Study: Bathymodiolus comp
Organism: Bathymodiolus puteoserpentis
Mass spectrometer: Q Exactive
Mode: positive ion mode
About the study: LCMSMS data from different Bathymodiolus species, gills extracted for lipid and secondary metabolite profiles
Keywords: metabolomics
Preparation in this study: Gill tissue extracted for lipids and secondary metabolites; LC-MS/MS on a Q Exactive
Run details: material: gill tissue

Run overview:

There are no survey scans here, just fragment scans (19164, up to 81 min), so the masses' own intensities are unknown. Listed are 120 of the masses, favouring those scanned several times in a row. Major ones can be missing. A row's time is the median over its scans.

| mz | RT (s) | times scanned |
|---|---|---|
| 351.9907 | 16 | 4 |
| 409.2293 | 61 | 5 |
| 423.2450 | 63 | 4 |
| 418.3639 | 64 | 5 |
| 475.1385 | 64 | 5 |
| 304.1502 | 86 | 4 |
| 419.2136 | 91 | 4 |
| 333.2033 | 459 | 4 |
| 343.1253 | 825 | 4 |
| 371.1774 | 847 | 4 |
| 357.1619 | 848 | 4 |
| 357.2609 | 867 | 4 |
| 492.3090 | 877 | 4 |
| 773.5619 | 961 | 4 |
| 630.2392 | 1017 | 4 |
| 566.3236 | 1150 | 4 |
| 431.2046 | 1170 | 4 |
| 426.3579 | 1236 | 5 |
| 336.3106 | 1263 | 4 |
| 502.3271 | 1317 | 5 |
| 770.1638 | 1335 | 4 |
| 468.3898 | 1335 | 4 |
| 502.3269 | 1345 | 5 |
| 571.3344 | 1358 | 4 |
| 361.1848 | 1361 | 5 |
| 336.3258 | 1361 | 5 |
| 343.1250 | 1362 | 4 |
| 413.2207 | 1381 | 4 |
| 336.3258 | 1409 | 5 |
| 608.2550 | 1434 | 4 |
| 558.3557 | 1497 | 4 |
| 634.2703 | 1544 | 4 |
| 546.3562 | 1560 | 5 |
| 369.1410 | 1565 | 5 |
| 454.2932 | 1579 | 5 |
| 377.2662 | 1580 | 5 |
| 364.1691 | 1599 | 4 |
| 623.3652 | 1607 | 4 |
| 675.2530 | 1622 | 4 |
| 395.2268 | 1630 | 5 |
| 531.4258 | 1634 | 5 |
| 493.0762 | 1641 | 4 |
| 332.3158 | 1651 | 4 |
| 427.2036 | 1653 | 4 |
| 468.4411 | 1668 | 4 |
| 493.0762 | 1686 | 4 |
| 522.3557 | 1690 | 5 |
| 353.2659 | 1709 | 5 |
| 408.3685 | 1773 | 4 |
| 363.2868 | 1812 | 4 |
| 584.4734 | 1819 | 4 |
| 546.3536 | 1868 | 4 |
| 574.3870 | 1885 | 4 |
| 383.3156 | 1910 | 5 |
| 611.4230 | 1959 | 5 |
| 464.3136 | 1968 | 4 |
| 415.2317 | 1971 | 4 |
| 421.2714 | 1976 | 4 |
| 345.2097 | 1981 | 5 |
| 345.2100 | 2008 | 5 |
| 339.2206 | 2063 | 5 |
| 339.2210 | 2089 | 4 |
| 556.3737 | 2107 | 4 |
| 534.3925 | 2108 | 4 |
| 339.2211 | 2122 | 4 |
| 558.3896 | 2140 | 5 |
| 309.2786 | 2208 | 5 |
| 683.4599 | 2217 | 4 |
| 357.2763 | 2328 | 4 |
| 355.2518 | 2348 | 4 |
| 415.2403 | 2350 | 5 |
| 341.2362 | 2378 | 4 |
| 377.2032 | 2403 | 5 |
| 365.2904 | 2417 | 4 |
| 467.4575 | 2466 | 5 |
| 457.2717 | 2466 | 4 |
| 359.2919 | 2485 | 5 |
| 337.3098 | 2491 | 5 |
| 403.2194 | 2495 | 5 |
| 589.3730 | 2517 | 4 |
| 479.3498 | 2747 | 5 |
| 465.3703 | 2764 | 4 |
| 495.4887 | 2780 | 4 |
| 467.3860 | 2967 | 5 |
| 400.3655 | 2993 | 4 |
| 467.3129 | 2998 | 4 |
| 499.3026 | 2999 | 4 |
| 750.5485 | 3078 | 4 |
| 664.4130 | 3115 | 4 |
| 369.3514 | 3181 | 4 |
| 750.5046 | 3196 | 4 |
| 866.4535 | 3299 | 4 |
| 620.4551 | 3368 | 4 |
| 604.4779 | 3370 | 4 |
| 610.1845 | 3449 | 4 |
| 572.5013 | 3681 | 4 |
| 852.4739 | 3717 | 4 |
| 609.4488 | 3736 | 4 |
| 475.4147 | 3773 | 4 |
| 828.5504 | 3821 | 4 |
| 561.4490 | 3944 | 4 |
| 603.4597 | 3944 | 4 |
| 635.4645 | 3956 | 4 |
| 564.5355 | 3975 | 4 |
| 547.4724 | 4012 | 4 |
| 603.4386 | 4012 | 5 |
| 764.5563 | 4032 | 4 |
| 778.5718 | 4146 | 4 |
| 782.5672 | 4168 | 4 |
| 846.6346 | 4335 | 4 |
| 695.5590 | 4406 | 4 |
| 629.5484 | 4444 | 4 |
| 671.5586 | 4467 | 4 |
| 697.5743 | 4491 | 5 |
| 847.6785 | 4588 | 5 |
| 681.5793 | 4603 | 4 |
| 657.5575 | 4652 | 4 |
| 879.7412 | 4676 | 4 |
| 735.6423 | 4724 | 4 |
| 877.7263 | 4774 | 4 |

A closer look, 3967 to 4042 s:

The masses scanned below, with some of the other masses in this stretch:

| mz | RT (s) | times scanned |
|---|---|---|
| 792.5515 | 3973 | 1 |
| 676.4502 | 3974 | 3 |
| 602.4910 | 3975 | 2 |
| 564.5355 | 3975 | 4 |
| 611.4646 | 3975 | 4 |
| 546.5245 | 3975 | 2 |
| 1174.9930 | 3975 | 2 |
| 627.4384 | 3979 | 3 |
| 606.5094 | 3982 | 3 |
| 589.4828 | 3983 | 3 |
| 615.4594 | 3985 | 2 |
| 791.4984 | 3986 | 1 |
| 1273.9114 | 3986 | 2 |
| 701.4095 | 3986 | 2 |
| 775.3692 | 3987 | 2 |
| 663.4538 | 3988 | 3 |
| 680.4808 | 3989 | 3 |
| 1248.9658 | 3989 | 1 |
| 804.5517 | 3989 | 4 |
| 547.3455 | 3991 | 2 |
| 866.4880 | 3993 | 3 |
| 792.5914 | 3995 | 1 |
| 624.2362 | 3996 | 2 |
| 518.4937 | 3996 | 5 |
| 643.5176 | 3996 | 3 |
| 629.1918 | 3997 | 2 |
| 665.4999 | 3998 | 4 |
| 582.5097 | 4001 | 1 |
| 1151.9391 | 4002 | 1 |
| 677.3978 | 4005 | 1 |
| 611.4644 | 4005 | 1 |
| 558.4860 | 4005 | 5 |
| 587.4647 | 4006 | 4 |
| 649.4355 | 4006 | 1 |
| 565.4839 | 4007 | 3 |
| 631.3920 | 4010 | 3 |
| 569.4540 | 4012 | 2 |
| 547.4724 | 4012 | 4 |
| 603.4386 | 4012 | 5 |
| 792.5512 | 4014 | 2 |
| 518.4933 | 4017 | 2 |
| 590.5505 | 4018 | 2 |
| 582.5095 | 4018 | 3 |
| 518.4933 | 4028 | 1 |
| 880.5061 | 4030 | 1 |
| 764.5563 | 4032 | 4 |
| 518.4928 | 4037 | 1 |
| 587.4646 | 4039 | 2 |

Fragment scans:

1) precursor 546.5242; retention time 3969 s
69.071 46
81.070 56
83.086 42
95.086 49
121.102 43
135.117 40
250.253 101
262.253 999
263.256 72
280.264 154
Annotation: Ion formula C36H68NO2+; adduct and structure open.

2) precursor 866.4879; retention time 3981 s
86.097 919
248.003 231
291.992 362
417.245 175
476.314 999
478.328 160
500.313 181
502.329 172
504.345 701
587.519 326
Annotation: Fragments with one fitting formula: 86.097 C5H12N+.

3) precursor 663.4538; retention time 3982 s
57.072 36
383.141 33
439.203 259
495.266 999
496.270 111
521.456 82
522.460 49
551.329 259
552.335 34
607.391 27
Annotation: Likely Tris(2,4-di-tert-butylphenyl)phosphate, CC(C)(C)c1ccc(OP(=O)(Oc2ccc(C(C)(C)C)cc2C(C)(C)C)Oc2ccc(C(C)(C)C)cc2C(C)(C)C)c(C(C)(C)C)c1 (C42H63O4P, [M+H]+). Class: Organic phosphoric acids and derivatives.
Chance of each structure for C42H63O4P [M+H]+:
81% Tris(2,4-di-tert-butylphenyl)phosphate, CC(C)(C)c1ccc(OP(=O)(Oc2ccc(C(C)(C)C)cc2C(C)(C)C)Oc2ccc(C(C)(C)C)cc2C(C)(C)C)c(C(C)(C)C)c1
19% other

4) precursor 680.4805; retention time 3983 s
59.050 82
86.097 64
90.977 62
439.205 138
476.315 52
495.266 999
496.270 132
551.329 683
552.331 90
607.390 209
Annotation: Comes out with scan 3, and together they fit one molecule, C42H63O4P, as [M+H]+ there and [M+NH4]+ here. Tentatively Tris(2,4-di-tert-butylphenyl)phosphate, CC(C)(C)c1ccc(OP(=O)(Oc2ccc(C(C)(C)C)cc2C(C)(C)C)Oc2ccc(C(C)(C)C)cc2C(C)(C)C)c(C(C)(C)C)c1 (C42H63O4P, [M+NH4]+). Class: Organic phosphoric acids and derivatives.
Chance of each structure for C42H63O4P [M+NH4]+:
61% Tris(2,4-di-tert-butylphenyl)phosphate, CC(C)(C)c1ccc(OP(=O)(Oc2ccc(C(C)(C)C)cc2C(C)(C)C)Oc2ccc(C(C)(C)C)cc2C(C)(C)C)c(C(C)(C)C)c1
39% other

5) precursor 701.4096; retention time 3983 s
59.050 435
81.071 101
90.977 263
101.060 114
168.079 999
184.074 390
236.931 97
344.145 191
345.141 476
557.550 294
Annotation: Appears at about the same time as scan 3, and the two masses fit one molecule, C42H63O4P, as [M+H]+ there and [M+K]+ here. Without that clue: Fragments with one fitting formula: 101.060 C5H9O2+, 81.071 C6H9+, 59.050 C3H7O+.

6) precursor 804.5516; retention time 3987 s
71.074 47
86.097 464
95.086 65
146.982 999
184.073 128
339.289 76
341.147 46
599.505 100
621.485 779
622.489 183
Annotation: Tentatively the lipid PC 36:4 (C44H80NO8P, [M+Na]+).

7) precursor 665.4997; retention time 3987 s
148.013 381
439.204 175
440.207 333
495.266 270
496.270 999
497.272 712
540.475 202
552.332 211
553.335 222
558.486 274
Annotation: Ion formula C36H71N2NaO5P+; adduct and structure open. This ion alone may not settle the call. Some main peaks are unassigned, so the spectrum may be mixed.

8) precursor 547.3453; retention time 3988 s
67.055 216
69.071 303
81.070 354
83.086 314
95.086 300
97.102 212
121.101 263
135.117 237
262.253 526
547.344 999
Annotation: Fragments with one fitting formula: 121.101 C9H13+, 95.086 C7H11+, 83.086 C6H11+, 81.070 C6H9+, 69.071 C5H9+.

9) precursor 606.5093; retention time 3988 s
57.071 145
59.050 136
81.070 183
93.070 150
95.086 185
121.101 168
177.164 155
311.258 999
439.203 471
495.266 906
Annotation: Ion C37H68NO5+, likely [M+NH4]+ of C37H64O5; structure open. Class: Glycerolipids.

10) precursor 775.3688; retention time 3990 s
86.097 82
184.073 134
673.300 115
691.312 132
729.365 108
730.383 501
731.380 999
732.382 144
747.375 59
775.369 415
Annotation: Losses from the precursor: CO2 to 731.380, CH2O2 to 729.365. Fragments with one fitting formula: 86.097 C5H12N+.

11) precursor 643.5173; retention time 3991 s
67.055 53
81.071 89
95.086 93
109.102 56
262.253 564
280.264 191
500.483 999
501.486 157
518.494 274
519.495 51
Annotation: [M+H]+ of C36H71N2O5P; a weak lead is CCCCCCCCCC=CCCC=CC(O)C(COP(=O)(O)CCN)NC(=O)CCCCCCCCCCCCCCC or something close to it. Class: Sphingolipids.
Chance of each structure for C36H71N2O5P [M+H]+:
28% CCCCCCCCCC=CCCC=CC(O)C(COP(=O)(O)CCN)NC(=O)CCCCCCCCCCCCCCC
72% other

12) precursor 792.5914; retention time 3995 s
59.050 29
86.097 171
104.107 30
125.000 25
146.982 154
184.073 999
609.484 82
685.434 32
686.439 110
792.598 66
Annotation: Probably PC O-38:6, C46H82NO7P, as [M+H]+. A better scan would help confirm this.

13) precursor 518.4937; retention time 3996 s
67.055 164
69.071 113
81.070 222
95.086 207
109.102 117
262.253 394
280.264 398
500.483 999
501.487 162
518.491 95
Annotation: Ion formula C34H64NO2+; adduct and structure open.

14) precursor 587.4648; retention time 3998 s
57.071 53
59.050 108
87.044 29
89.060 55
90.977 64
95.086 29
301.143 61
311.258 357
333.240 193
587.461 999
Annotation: Fragments with one fitting formula: 95.086 C7H11+, 89.060 C4H9O2+, 87.044 C4H7O2+, 57.071 C4H9+.

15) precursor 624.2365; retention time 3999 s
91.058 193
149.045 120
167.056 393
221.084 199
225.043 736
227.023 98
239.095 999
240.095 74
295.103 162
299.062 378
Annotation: Reads as siloxane background ion.

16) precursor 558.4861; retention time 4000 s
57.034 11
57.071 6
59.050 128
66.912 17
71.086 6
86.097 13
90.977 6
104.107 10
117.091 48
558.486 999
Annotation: Fragments with one fitting formula: 117.091 C6H13O2+, 104.107 C5H14NO+, 86.097 C5H12N+, 57.034 C3H5O+.

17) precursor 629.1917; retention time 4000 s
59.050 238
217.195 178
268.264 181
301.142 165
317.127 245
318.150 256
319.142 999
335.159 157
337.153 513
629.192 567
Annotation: Unknown.

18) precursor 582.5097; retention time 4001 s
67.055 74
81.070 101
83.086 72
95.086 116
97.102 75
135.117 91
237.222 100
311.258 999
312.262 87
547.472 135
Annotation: The fragments point to diacylglycerol: DG 16:1_16:1, C35H64O5, [M+NH4]+. Chain lengths come from the fragments; sn-positions and double-bond positions are open.

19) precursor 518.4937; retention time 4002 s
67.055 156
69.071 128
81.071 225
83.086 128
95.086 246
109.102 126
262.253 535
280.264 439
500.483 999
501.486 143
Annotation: Ion formula C34H64NO2+; adduct and structure open.

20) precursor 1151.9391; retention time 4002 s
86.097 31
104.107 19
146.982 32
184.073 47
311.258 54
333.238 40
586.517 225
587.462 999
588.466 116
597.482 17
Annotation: Elutes with scan 18, and the two masses fit one molecule, C35H64O5, as [M+NH4]+ there and [2M+Na]+ here. So this ion is probably C70H128NaO10+.

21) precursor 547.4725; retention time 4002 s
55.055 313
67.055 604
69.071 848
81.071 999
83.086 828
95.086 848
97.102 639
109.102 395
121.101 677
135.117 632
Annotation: Ion formula C35H63O4+; adduct and structure open. Class: Glycerolipids.

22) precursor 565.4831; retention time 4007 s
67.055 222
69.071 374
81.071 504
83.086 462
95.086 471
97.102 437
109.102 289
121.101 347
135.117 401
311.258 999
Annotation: Ion C35H65O5+, likely [M+H]+ of C35H64O5; structure open. Class: Glycerolipids.

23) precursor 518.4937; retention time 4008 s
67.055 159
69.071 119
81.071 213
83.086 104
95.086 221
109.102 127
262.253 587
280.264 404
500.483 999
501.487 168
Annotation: Ion formula C34H64NO2+; adduct and structure open.

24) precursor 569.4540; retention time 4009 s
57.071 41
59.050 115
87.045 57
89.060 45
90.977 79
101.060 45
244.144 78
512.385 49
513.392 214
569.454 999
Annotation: Ion formula C35H62NaO4+; adduct and structure open. This ion alone may not settle the call.

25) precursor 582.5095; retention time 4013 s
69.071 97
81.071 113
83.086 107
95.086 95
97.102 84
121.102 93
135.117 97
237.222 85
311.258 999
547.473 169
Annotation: DG 16:1_16:1, C35H64O5, [M+NH4]+; diacylglycerol by its class-specific fragments.

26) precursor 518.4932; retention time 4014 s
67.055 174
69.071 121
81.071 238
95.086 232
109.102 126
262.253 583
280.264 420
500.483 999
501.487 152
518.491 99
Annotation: Ion formula C34H64NO2+; adduct and structure open.

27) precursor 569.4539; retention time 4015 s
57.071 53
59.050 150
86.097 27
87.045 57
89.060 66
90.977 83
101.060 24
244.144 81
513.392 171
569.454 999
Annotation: Losses from the precursor: C4H8 to 513.392. Fragments with one fitting formula: 101.060 C5H9O2+, 89.060 C4H9O2+, 87.045 C4H7O2+, 86.097 C5H12N+, 57.071 C4H9+.

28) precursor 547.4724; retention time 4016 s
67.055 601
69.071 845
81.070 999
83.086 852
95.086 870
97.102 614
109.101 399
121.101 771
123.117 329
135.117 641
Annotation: Appears at about the same time as scan 22, and the two masses fit one molecule, C35H64O5, as [M+H]+ there and [M+H-H2O]+ here. The ion is then C35H63O4+.

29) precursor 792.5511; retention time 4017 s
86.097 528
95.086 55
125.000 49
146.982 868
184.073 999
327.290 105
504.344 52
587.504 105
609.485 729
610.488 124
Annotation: Ion formula probably C43H80NNaO8P+. Class: Glycerophospholipids.

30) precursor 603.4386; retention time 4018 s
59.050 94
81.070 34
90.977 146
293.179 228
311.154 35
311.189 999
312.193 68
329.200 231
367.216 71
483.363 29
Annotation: Elutes with scan 22, and the two masses fit one molecule, C35H64O5, as [M+H]+ there and [M+K]+ here. The ion is then C35H64KO5+.

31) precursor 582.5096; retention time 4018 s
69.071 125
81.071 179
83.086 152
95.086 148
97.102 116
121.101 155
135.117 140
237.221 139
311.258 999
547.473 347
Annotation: diacylglycerol; DG 16:1_16:1; C35H64O5; [M+NH4]+.

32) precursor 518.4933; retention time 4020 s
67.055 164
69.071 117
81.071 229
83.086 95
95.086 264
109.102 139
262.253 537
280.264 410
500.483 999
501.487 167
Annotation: Ion formula C34H64NO2+; adduct and structure open.

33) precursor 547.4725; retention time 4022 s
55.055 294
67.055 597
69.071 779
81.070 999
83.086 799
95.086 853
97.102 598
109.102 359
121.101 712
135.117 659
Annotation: This mass peaks at the same time as that of scan 22, and together they fit one molecule, C35H64O5, as [M+H]+ there and [M+H-H2O]+ here. The ion is then C35H63O4+.

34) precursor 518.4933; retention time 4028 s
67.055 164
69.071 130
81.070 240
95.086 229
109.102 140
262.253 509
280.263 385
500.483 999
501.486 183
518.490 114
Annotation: Ion formula C34H64NO2+; adduct and structure open.

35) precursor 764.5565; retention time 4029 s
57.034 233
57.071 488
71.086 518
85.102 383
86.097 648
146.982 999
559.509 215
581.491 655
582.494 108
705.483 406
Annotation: Ion formula C42H80NNaO7P+; adduct and structure open. Class: Glycerophospholipids.

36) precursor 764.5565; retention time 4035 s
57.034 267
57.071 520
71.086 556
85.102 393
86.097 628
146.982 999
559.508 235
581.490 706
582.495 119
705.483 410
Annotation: Ion formula C42H80NNaO7P+; adduct and structure open. Class: Glycerophospholipids.

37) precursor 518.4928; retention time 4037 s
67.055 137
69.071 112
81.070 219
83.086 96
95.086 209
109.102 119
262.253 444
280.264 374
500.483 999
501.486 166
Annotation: Ion formula C34H64NO2+; adduct and structure open.

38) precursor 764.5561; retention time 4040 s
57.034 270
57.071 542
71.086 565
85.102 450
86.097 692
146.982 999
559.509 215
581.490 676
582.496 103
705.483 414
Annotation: Ion formula C42H80NNaO7P+; adduct and structure open. Class: Glycerophospholipids.

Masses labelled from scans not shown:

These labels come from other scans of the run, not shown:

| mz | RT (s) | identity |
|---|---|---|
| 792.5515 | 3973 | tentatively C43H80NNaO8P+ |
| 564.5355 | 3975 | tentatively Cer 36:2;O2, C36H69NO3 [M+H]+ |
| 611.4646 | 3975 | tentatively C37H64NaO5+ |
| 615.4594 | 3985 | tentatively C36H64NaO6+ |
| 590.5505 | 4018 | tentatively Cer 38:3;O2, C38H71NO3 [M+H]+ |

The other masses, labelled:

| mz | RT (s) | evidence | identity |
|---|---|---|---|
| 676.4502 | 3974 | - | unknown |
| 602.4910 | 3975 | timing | probably [M+K]+ of the molecule that gives 564.5355 (tentatively Cer 36:2;O2) |
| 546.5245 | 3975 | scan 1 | C36H68NO2+ |
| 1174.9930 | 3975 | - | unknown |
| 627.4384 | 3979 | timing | probably [M+K]+ of the molecule that gives 606.5094 (C37H64O5) |
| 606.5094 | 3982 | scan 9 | probably C37H64O5 [M+NH4]+ |
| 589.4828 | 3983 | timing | probably [M+H]+ of the molecule that gives 606.5094 (C37H64O5) |
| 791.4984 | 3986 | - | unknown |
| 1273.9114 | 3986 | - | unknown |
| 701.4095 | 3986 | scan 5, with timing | probably [M+K]+ of the molecule that gives 663.4538 (likely Tris(2,4-di-tert-butylphenyl)phosphate), usually a lab contaminant |
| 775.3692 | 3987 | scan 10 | unknown |
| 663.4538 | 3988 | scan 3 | likely Tris(2,4-di-tert-butylphenyl)phosphate, C42H63O4P [M+H]+, usually a lab contaminant |
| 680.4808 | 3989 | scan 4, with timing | probably [M+NH4]+ of the molecule that gives 663.4538 (likely Tris(2,4-di-tert-butylphenyl)phosphate), usually a lab contaminant |
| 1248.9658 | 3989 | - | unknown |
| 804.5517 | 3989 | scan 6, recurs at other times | tentatively PC 36:4, C44H80NO8P [M+Na]+ (perhaps background, or a peak's tail) |
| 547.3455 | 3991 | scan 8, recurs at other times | unknown (perhaps background, or a peak's tail) |
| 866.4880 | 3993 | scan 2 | unknown |
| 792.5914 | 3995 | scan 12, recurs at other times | likely PC O-38:6, C46H82NO7P [M+H]+ (perhaps background, or a peak's tail) |
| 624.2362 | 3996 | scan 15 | probably a siloxane background ion |
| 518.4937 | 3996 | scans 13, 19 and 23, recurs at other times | C34H64NO2+ (perhaps background, or a peak's tail) |
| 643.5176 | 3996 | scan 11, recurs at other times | tentatively CCCCCCCCCC=CCCC=CC(O)C(COP(=O)(O)CCN)NC(=O)CCCCCCCCCCCCCCC or an isomer, C36H71N2O5P [M+H]+ (perhaps background, or a peak's tail) |
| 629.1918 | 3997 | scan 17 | unknown |
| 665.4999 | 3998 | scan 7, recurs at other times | probably C36H71N2NaO5P+ (the spectrum may be mixed) (perhaps background, or a peak's tail) |
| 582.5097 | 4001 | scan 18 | DG 16:1_16:1, C35H64O5 [M+NH4]+ |
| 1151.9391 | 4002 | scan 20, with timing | probably [2M+Na]+ of the molecule that gives 582.5097 (DG 16:1_16:1) |
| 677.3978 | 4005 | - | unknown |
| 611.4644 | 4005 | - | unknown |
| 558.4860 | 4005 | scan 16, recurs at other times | unknown (perhaps background, or a peak's tail) |
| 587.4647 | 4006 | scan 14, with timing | probably [M+Na]+ of the molecule that gives 582.5097 (DG 16:1_16:1) |
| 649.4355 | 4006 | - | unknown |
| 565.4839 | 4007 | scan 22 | probably C35H64O5 [M+H]+ |
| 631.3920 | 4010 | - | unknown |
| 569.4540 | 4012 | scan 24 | probably C35H62NaO4+ |
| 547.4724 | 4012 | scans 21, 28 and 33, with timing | probably [M+H-H2O]+ of the molecule that gives 565.4839 (C35H64O5) |
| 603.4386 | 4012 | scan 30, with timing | probably [M+K]+ of the molecule that gives 565.4839 (C35H64O5) |
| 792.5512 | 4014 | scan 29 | tentatively C43H80NNaO8P+ |
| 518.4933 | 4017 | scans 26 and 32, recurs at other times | C34H64NO2+ (perhaps background, or a peak's tail) |
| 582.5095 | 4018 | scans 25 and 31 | DG 16:1_16:1, C35H64O5 [M+NH4]+ |
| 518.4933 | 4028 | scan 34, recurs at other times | C34H64NO2+ (perhaps background, or a peak's tail) |
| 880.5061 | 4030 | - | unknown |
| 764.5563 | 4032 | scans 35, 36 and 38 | C42H80NNaO7P+ |
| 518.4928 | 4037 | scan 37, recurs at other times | C34H64NO2+ (perhaps background, or a peak's tail) |
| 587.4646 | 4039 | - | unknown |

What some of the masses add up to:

- At 3975 s, 2 masses probably come from one molecule, tentatively Cer 36:2;O2 (C36H69NO3): 564.5355 [M+H]+ and 602.4910 [M+K]+.
- At 3982 s, 3 masses probably come from one molecule, C37H64O5: 606.5094 [M+NH4]+, 589.4828 [M+H]+ and 627.4384 [M+K]+.
- At 3988 s, 3 masses probably come from one molecule, likely Tris(2,4-di-tert-butylphenyl)phosphate (C42H63O4P), usually a lab contaminant: 663.4538 [M+H]+, 680.4808 [M+NH4]+ and 701.4095 [M+K]+.
- At 4001 s, 3 masses probably come from one molecule, DG 16:1_16:1 (C35H64O5): 582.5097 [M+NH4]+, 587.4647 [M+Na]+ and 1151.9391 [2M+Na]+.
- At 4007 s, 3 masses probably come from one molecule, C35H64O5: 565.4839 [M+H]+, 603.4386 [M+K]+ and 547.4724 [M+H-H2O]+.